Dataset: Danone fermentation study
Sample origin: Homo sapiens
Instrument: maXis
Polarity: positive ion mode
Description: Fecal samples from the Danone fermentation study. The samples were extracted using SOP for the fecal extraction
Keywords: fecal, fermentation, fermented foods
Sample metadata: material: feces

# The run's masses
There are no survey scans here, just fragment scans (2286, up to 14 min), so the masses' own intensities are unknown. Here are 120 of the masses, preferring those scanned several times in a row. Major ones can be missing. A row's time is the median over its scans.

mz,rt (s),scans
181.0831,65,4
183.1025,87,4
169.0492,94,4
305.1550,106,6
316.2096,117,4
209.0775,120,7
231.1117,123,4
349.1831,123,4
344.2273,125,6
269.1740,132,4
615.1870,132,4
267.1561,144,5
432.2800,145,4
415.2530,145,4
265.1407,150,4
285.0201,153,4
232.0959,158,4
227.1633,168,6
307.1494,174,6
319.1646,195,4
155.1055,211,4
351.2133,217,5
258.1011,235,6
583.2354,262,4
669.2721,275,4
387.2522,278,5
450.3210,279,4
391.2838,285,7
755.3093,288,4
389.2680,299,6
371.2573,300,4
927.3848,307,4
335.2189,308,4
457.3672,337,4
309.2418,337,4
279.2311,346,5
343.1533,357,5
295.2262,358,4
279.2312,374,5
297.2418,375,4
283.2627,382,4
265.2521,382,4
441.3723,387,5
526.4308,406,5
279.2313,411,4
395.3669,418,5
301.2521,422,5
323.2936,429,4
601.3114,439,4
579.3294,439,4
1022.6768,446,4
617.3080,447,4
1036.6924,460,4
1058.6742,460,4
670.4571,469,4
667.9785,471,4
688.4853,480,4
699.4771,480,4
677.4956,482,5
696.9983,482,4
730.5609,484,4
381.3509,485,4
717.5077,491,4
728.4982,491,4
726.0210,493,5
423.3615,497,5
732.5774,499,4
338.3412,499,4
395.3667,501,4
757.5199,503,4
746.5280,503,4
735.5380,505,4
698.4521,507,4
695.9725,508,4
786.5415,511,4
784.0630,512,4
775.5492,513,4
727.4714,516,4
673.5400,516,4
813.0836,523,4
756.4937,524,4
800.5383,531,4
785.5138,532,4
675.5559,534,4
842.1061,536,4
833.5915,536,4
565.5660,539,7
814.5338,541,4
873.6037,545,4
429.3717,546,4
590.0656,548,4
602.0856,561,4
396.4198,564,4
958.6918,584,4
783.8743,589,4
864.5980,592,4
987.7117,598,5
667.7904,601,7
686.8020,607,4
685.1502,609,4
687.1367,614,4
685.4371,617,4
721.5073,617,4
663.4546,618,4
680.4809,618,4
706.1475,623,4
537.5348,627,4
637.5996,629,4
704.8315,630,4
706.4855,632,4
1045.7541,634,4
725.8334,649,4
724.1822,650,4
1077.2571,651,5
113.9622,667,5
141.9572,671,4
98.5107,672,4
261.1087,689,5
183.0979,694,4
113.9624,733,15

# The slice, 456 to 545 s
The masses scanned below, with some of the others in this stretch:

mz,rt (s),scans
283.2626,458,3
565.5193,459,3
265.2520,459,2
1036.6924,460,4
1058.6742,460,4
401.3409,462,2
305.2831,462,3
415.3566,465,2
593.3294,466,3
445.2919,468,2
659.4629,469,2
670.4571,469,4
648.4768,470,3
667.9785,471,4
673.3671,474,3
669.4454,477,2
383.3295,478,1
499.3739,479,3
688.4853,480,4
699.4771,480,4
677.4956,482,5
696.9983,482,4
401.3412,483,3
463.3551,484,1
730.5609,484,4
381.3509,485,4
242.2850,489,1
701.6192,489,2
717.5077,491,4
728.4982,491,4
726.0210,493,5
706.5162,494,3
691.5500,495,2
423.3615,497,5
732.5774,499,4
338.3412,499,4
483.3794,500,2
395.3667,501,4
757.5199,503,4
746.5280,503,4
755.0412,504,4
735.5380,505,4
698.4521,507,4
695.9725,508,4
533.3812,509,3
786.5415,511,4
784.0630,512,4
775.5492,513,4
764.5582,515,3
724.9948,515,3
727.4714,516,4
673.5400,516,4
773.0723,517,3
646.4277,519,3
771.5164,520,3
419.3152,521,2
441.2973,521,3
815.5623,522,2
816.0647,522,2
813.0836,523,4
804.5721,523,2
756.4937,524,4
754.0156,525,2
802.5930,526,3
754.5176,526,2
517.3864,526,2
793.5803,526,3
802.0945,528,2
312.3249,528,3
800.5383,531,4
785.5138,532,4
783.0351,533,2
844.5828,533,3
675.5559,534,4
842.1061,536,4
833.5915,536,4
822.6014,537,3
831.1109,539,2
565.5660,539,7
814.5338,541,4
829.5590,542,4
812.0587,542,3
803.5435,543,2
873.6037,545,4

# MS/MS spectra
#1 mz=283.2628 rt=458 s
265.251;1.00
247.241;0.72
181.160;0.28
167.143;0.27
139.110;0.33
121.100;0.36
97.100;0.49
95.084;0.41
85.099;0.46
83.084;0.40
Ion formula C18H35O2+; adduct and structure open.

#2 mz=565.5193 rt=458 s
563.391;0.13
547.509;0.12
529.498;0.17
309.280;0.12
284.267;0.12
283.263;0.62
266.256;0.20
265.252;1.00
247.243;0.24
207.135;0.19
Ion formula C36H69O4+; adduct and structure open. Likely class: Fatty Acyls.

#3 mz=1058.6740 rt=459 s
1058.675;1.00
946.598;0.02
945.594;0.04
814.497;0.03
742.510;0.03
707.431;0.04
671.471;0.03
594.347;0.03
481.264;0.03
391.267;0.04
Formula C53H93N7O13, ion [M+Na]+. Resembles Surfactin C (CC(C)CCCCCCCCCC1CC(=O)NC(CCC(=O)O)C(=O)NC(CC(C)C)C(=O)NC(CC(C)C)C(=O)NC(C(C)C)C(=O)NC(CC(=O)O)C(=O)NC(CC(C)C)C(=O)NC(CC(C)C)C(=O)O1) but not peak for peak; possibly an isomer. Chain, branch and double-bond positions are not determined. (Peptidomimetics)

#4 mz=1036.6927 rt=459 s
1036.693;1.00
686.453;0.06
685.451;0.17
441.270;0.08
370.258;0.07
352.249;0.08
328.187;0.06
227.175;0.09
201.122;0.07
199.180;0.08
Elutes with scan 3, and the two masses fit one molecule, C53H93N7O13, as [M+Na]+ there and [M+H]+ here. C53H93N7O13, [M+H]+: Surfactin C or an isomer (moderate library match). CC(C)CCCCCCCCCC1CC(=O)NC(CCC(=O)O)C(=O)NC(CC(C)C)C(=O)NC(CC(C)C)C(=O)NC(C(C)C)C(=O)NC(CC(=O)O)C(=O)NC(CC(C)C)C(=O)NC(CC(C)C)C(=O)O1 Chain, branch and double-bond positions are not determined. Belongs to Organic acids and derivatives / Peptidomimetics.

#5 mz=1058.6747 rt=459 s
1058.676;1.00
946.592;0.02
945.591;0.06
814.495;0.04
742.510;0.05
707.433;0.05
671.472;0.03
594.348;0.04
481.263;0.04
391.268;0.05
Formula C53H93N7O13, ion [M+Na]+. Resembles Surfactin C (CC(C)CCCCCCCCCC1CC(=O)NC(CCC(=O)O)C(=O)NC(CC(C)C)C(=O)NC(CC(C)C)C(=O)NC(C(C)C)C(=O)NC(CC(=O)O)C(=O)NC(CC(C)C)C(=O)NC(CC(C)C)C(=O)O1) but not peak for peak; possibly an isomer. Chain isomers are possible. Compound class: Organic acids and derivatives / Peptidomimetics.

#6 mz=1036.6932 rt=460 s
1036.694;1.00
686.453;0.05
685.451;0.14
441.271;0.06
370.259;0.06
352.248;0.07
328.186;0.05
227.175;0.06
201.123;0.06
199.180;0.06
Elutes with scan 3, and together they fit one molecule, C53H93N7O13, as [M+Na]+ there and [M+H]+ here. Tentative: Surfactin C (C53H93N7O13, [M+H]+), CC(C)CCCCCCCCCC1CC(=O)NC(CCC(=O)O)C(=O)NC(CC(C)C)C(=O)NC(CC(C)C)C(=O)NC(C(C)C)C(=O)NC(CC(=O)O)C(=O)NC(CC(C)C)C(=O)NC(CC(C)C)C(=O)O1, or a close isomer. The spectrum does not place double bonds or branches. (Organic acids and derivatives > Peptidomimetics)

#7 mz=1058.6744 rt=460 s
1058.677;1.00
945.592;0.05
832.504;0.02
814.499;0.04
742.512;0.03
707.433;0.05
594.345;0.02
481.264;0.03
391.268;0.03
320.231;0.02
C53H93N7O13, [M+Na]+: Surfactin C or an isomer (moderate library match). C(C(C)C)C1NC(=O)C(CC(=O)O)NC(=O)C(C(C)C)NC(=O)C(CC(C)C)NC(=O)C(CC(C)C)NC(=O)C(CCC(=O)O)NC(=O)CC(CCCCCCCCCC(C)C)OC(=O)C(CC(C)C)NC1=O Branching and double-bond position are not determined by this spectrum. Compound class: Organic acids and derivatives > Peptidomimetics.

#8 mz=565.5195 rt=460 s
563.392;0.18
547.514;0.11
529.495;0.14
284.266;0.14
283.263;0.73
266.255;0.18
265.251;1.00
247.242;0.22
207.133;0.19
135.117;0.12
Ion formula C36H69O4+; adduct and structure open. Likely class: Fatty Acyls.

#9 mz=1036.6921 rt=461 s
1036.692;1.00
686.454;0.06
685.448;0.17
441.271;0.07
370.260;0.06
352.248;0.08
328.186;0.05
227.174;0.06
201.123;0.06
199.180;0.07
Elutes with scan 3, and together they fit one molecule, C53H93N7O13, as [M+Na]+ there and [M+H]+ here. Formula C53H93N7O13, ion [M+H]+. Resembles Surfactin C (CC(C)CCCCCCCCCC1CC(=O)NC(CCC(=O)O)C(=O)NC(CC(C)C)C(=O)NC(CC(C)C)C(=O)NC(C(C)C)C(=O)NC(CC(=O)O)C(=O)NC(CC(C)C)C(=O)NC(CC(C)C)C(=O)O1) but not peak for peak; possibly an isomer. Branching and double-bond position are not determined by this spectrum. (Organic acids and derivatives / Peptidomimetics)

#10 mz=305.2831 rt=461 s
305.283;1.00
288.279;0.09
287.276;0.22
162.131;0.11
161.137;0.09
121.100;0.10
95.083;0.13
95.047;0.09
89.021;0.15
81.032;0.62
Ion formula C21H37O+; adduct and structure open.

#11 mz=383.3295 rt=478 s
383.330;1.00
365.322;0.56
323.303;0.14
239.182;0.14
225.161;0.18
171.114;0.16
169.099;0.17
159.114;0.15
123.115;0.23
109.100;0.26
Ion formula C27H43O+; adduct and structure open.

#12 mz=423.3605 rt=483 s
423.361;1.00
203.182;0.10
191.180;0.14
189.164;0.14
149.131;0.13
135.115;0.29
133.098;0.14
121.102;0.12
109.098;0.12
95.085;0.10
Tentative composition C30H47O+. A better scan would help confirm this.

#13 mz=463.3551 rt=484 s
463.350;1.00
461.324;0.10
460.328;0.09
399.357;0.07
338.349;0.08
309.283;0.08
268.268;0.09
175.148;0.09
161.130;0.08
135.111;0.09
Tentative composition C30H48NaO2+. This ion alone may not settle the call.

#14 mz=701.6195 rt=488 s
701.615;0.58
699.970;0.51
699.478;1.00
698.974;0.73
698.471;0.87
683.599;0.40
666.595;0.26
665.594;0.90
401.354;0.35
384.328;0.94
Losses from the precursor: 2 H2O to 665.594. Tentative composition C44H81N2O4+. A better scan would help confirm this.

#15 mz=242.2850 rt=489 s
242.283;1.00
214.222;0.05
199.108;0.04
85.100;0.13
Ion formula C16H36N+; adduct and structure open.

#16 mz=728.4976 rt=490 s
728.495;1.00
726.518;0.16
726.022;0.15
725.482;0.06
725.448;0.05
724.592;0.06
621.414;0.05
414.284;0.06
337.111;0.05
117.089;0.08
Formula: undetermined. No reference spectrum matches.

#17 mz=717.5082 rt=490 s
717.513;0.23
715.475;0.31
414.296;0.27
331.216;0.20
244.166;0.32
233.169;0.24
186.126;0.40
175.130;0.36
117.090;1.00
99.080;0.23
Formula: undetermined. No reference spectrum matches.

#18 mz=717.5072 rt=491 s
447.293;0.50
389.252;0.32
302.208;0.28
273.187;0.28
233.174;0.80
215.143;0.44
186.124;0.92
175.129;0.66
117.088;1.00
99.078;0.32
Formula: undetermined. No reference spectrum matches.

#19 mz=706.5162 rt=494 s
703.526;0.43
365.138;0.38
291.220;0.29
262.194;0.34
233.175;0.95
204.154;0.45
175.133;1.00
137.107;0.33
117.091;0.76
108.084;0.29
Small ions: 137.107 C8H13N2+, 117.091 C6H13O2+. Formula: undetermined. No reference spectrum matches.

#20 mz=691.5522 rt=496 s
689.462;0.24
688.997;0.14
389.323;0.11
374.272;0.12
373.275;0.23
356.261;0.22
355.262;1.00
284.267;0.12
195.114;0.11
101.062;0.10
Tentative composition C42H75O7+. A better scan would help confirm this.

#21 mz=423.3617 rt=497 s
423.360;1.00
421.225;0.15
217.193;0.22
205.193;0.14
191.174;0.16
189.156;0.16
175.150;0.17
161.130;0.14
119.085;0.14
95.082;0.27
Tentative composition C30H47O+.

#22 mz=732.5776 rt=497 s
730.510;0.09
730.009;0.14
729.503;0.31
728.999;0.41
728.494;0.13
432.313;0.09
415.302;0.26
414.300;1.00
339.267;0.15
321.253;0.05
C44H78NO7+; most likely C44H77NO7 as [M+H]+. No structure assigned.

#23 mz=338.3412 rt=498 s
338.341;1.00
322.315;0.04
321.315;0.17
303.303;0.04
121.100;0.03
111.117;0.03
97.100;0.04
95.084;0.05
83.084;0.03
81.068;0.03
C22H44NO+; most likely C22H43NO as [M+H]+. No structure assigned. Likely class: Fatty Acyls.

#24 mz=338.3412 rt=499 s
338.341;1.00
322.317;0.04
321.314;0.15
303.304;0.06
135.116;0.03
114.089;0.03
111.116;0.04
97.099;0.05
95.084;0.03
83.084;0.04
FA 22:1 amide, C22H43NO, [M+H]+ (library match). (fatty acid amide)

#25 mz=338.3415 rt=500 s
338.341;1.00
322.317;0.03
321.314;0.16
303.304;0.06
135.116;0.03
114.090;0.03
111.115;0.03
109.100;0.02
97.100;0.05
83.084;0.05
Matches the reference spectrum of FA 22:1 amide: C22H43NO, ion [M+H]+. Double-bond position and branching are not determined. (fatty acid amide)

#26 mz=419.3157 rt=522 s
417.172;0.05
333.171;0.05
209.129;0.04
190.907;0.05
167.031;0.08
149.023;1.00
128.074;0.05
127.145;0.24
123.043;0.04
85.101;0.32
C26H43O4+; most likely C26H42O4 as [M+H]+. No structure assigned. Likely class: Benzene and substituted derivatives.
Ranked candidates for C26H42O4 [M+H]+:
- Diisononyl phthalate, CC(C)CCCCCCOC(=O)c1ccccc1C(=O)OCCCCCCC(C)C, p=17%
- Octyl decyl phthalate, CCCCCCCCCCOC(=O)c1ccccc1C(=O)OCCCCCCCC, p=5%
- Dinonyl phthalate, CCCCCCCCCOC(=O)c1ccccc1C(=O)OCCCCCCCCC, p=4%
- Bis(3,5,5-trimethylhexyl) phthalate, CC(CCOC(=O)c1ccccc1C(=O)OCCC(C)CC(C)(C)C)CC(C)(C)C, p=4%
- other, p=70%

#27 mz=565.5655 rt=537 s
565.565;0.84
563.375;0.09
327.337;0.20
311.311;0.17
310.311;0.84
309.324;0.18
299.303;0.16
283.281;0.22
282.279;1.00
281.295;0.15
[M+H]+ of C36H72N2O2; probably N-[2-(hexadecanoylamino)ethyl]octadecanamide, CCCCCCCCCCCCCCCCCC(=O)NCCNC(=O)CCCCCCCCCCCCCCC or a near isomer. Likely class: Fatty Acyls. A better scan would help confirm this.

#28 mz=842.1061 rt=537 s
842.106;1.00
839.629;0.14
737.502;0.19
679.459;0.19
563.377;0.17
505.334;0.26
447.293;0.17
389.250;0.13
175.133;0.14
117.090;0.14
Formula: undetermined. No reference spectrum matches.

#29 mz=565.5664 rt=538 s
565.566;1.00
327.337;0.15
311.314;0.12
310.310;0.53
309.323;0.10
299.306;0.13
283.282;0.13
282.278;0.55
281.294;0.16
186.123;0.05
[M+H]+ of C36H72N2O2; probably N-[2-(hexadecanoylamino)ethyl]octadecanamide, CCCCCCCCCCCCCCCCCC(=O)NCCNC(=O)CCCCCCCCCCCCCCC or a near isomer.

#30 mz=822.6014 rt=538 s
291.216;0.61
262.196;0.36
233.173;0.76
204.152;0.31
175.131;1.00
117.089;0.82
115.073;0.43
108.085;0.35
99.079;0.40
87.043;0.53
Small ions: 87.043 C4H7O2+. Formula: undetermined. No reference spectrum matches.

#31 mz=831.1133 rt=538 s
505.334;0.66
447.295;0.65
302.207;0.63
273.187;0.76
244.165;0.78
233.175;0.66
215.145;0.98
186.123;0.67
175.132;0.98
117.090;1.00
Formula: undetermined. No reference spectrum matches.

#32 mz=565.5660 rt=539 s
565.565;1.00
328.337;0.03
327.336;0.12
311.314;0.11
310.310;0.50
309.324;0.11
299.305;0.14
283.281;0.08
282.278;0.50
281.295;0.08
[M+H]+ of C36H72N2O2; probably N-[2-(hexadecanoylamino)ethyl]octadecanamide, CCCCCCCCCCCCCCCCCC(=O)NCCNC(=O)CCCCCCCCCCCCCCC or a near isomer.

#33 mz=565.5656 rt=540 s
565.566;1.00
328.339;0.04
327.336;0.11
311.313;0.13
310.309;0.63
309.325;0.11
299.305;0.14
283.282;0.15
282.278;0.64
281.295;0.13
[M+H]+ of C36H72N2O2; probably N-[2-(hexadecanoylamino)ethyl]octadecanamide, CCCCCCCCCCCCCCCCCC(=O)NCCNC(=O)CCCCCCCCCCCCCCC or a near isomer. Likely class: Fatty Acyls.

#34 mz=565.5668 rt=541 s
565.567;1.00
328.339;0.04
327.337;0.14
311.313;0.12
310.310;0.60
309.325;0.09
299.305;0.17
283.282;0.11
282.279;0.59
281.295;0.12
[M+H]+ of C36H72N2O2; probably N-[2-(hexadecanoylamino)ethyl]octadecanamide, CCCCCCCCCCCCCCCCCC(=O)NCCNC(=O)CCCCCCCCCCCCCCC or a near isomer. Likely class: Fatty Acyls.

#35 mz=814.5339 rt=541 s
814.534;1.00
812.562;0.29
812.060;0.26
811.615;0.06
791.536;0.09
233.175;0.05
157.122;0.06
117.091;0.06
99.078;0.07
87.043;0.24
Small ions: 157.122 C9H17O2+, 87.043 C4H7O2+. Formula: undetermined. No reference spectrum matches.

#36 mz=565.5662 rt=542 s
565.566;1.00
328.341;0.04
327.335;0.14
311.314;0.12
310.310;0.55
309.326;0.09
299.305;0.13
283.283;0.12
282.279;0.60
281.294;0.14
[M+H]+ of C36H72N2O2; probably N-[2-(hexadecanoylamino)ethyl]octadecanamide, CCCCCCCCCCCCCCCCCC(=O)NCCNC(=O)CCCCCCCCCCCCCCC or a near isomer. Likely class: Fatty Acyls.

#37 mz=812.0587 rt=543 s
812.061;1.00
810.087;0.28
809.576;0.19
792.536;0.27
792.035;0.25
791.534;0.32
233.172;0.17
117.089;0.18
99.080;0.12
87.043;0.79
Small ions: 99.080 C6H11O+, 87.043 C4H7O2+. Formula: undetermined. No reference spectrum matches.

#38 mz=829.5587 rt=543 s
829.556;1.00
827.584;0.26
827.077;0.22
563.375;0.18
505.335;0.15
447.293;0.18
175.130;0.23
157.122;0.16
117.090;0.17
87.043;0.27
Small ions: 157.122 C9H17O2+, 87.043 C4H7O2+. Formula: undetermined. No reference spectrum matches.

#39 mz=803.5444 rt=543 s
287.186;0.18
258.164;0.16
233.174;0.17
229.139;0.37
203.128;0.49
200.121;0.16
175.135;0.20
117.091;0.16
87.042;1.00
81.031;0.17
Tentative composition C48H76NaO8+. A better scan would help confirm this.

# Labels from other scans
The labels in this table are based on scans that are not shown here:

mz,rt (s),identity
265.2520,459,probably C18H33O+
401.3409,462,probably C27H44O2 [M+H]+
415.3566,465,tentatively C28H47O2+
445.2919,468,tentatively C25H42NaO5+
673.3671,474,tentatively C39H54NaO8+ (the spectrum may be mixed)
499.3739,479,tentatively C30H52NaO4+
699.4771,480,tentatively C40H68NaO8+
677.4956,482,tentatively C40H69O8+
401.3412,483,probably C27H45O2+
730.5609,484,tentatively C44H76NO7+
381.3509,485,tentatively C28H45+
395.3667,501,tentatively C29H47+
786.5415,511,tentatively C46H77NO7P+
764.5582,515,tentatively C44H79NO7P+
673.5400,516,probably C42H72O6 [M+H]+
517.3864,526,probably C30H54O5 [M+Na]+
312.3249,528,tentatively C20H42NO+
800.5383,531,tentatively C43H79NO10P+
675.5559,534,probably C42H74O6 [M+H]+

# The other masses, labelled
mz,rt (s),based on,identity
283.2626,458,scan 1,C18H35O2+
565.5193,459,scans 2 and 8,C36H69O4+
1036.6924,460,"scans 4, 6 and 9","tentatively Surfactin C or an isomer, C53H93N7O13 [M+H]+"
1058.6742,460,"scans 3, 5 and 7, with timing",probably [M+Na]+ of the molecule that gives 1036.6924 (tentatively Surfactin C or an isomer)
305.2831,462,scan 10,C21H37O+
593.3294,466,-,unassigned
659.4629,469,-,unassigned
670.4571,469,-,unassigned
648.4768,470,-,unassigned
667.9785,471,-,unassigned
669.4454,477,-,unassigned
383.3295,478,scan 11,probably C27H43O+
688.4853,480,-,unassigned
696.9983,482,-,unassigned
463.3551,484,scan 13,tentatively C30H48NaO2+
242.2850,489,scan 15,C16H36N+
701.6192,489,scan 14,tentatively C44H81N2O4+
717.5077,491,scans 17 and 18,unassigned
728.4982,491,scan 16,unassigned
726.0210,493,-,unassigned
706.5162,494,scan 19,unassigned
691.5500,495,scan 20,tentatively C42H75O7+
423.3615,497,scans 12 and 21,tentatively C30H47O+
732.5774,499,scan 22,probably C44H77NO7 [M+H]+
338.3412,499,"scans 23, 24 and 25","putatively FA 22:1 amide, C22H43NO [M+H]+, usually a lab contaminant"
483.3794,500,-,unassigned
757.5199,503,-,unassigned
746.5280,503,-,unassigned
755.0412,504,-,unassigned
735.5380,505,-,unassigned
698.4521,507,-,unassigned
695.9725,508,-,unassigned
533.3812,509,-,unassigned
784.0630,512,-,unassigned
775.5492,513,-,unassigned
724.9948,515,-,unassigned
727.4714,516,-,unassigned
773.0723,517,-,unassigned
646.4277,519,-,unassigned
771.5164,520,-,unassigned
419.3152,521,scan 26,probably C26H42O4 [M+H]+
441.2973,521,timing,probably [M+Na]+ of the molecule that gives 419.3152 (C26H42O4)
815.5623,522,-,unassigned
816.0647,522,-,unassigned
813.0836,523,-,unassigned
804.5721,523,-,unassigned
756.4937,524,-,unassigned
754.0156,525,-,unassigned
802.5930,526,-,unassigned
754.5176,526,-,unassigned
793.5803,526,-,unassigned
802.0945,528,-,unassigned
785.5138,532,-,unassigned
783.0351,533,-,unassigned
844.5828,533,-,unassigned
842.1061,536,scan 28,unassigned
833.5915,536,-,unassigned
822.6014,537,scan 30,unassigned
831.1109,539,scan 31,unassigned
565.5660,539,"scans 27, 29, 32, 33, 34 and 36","likely N-[2-(hexadecanoylamino)ethyl]octadecanamide or an isomer, C36H72N2O2 [M+H]+, usually a lab contaminant"
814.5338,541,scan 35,unassigned
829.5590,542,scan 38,unassigned
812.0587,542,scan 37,unassigned
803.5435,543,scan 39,tentatively C48H76NaO8+
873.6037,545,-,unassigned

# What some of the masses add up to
- At 460 s, 2 masses probably come from one molecule, tentatively Surfactin C or an isomer (C53H93N7O13): 1036.6924 [M+H]+ and 1058.6742 [M+Na]+.
- At 521 s, 2 masses probably come from one molecule, C26H42O4: 419.3152 [M+H]+ and 441.2973 [M+Na]+.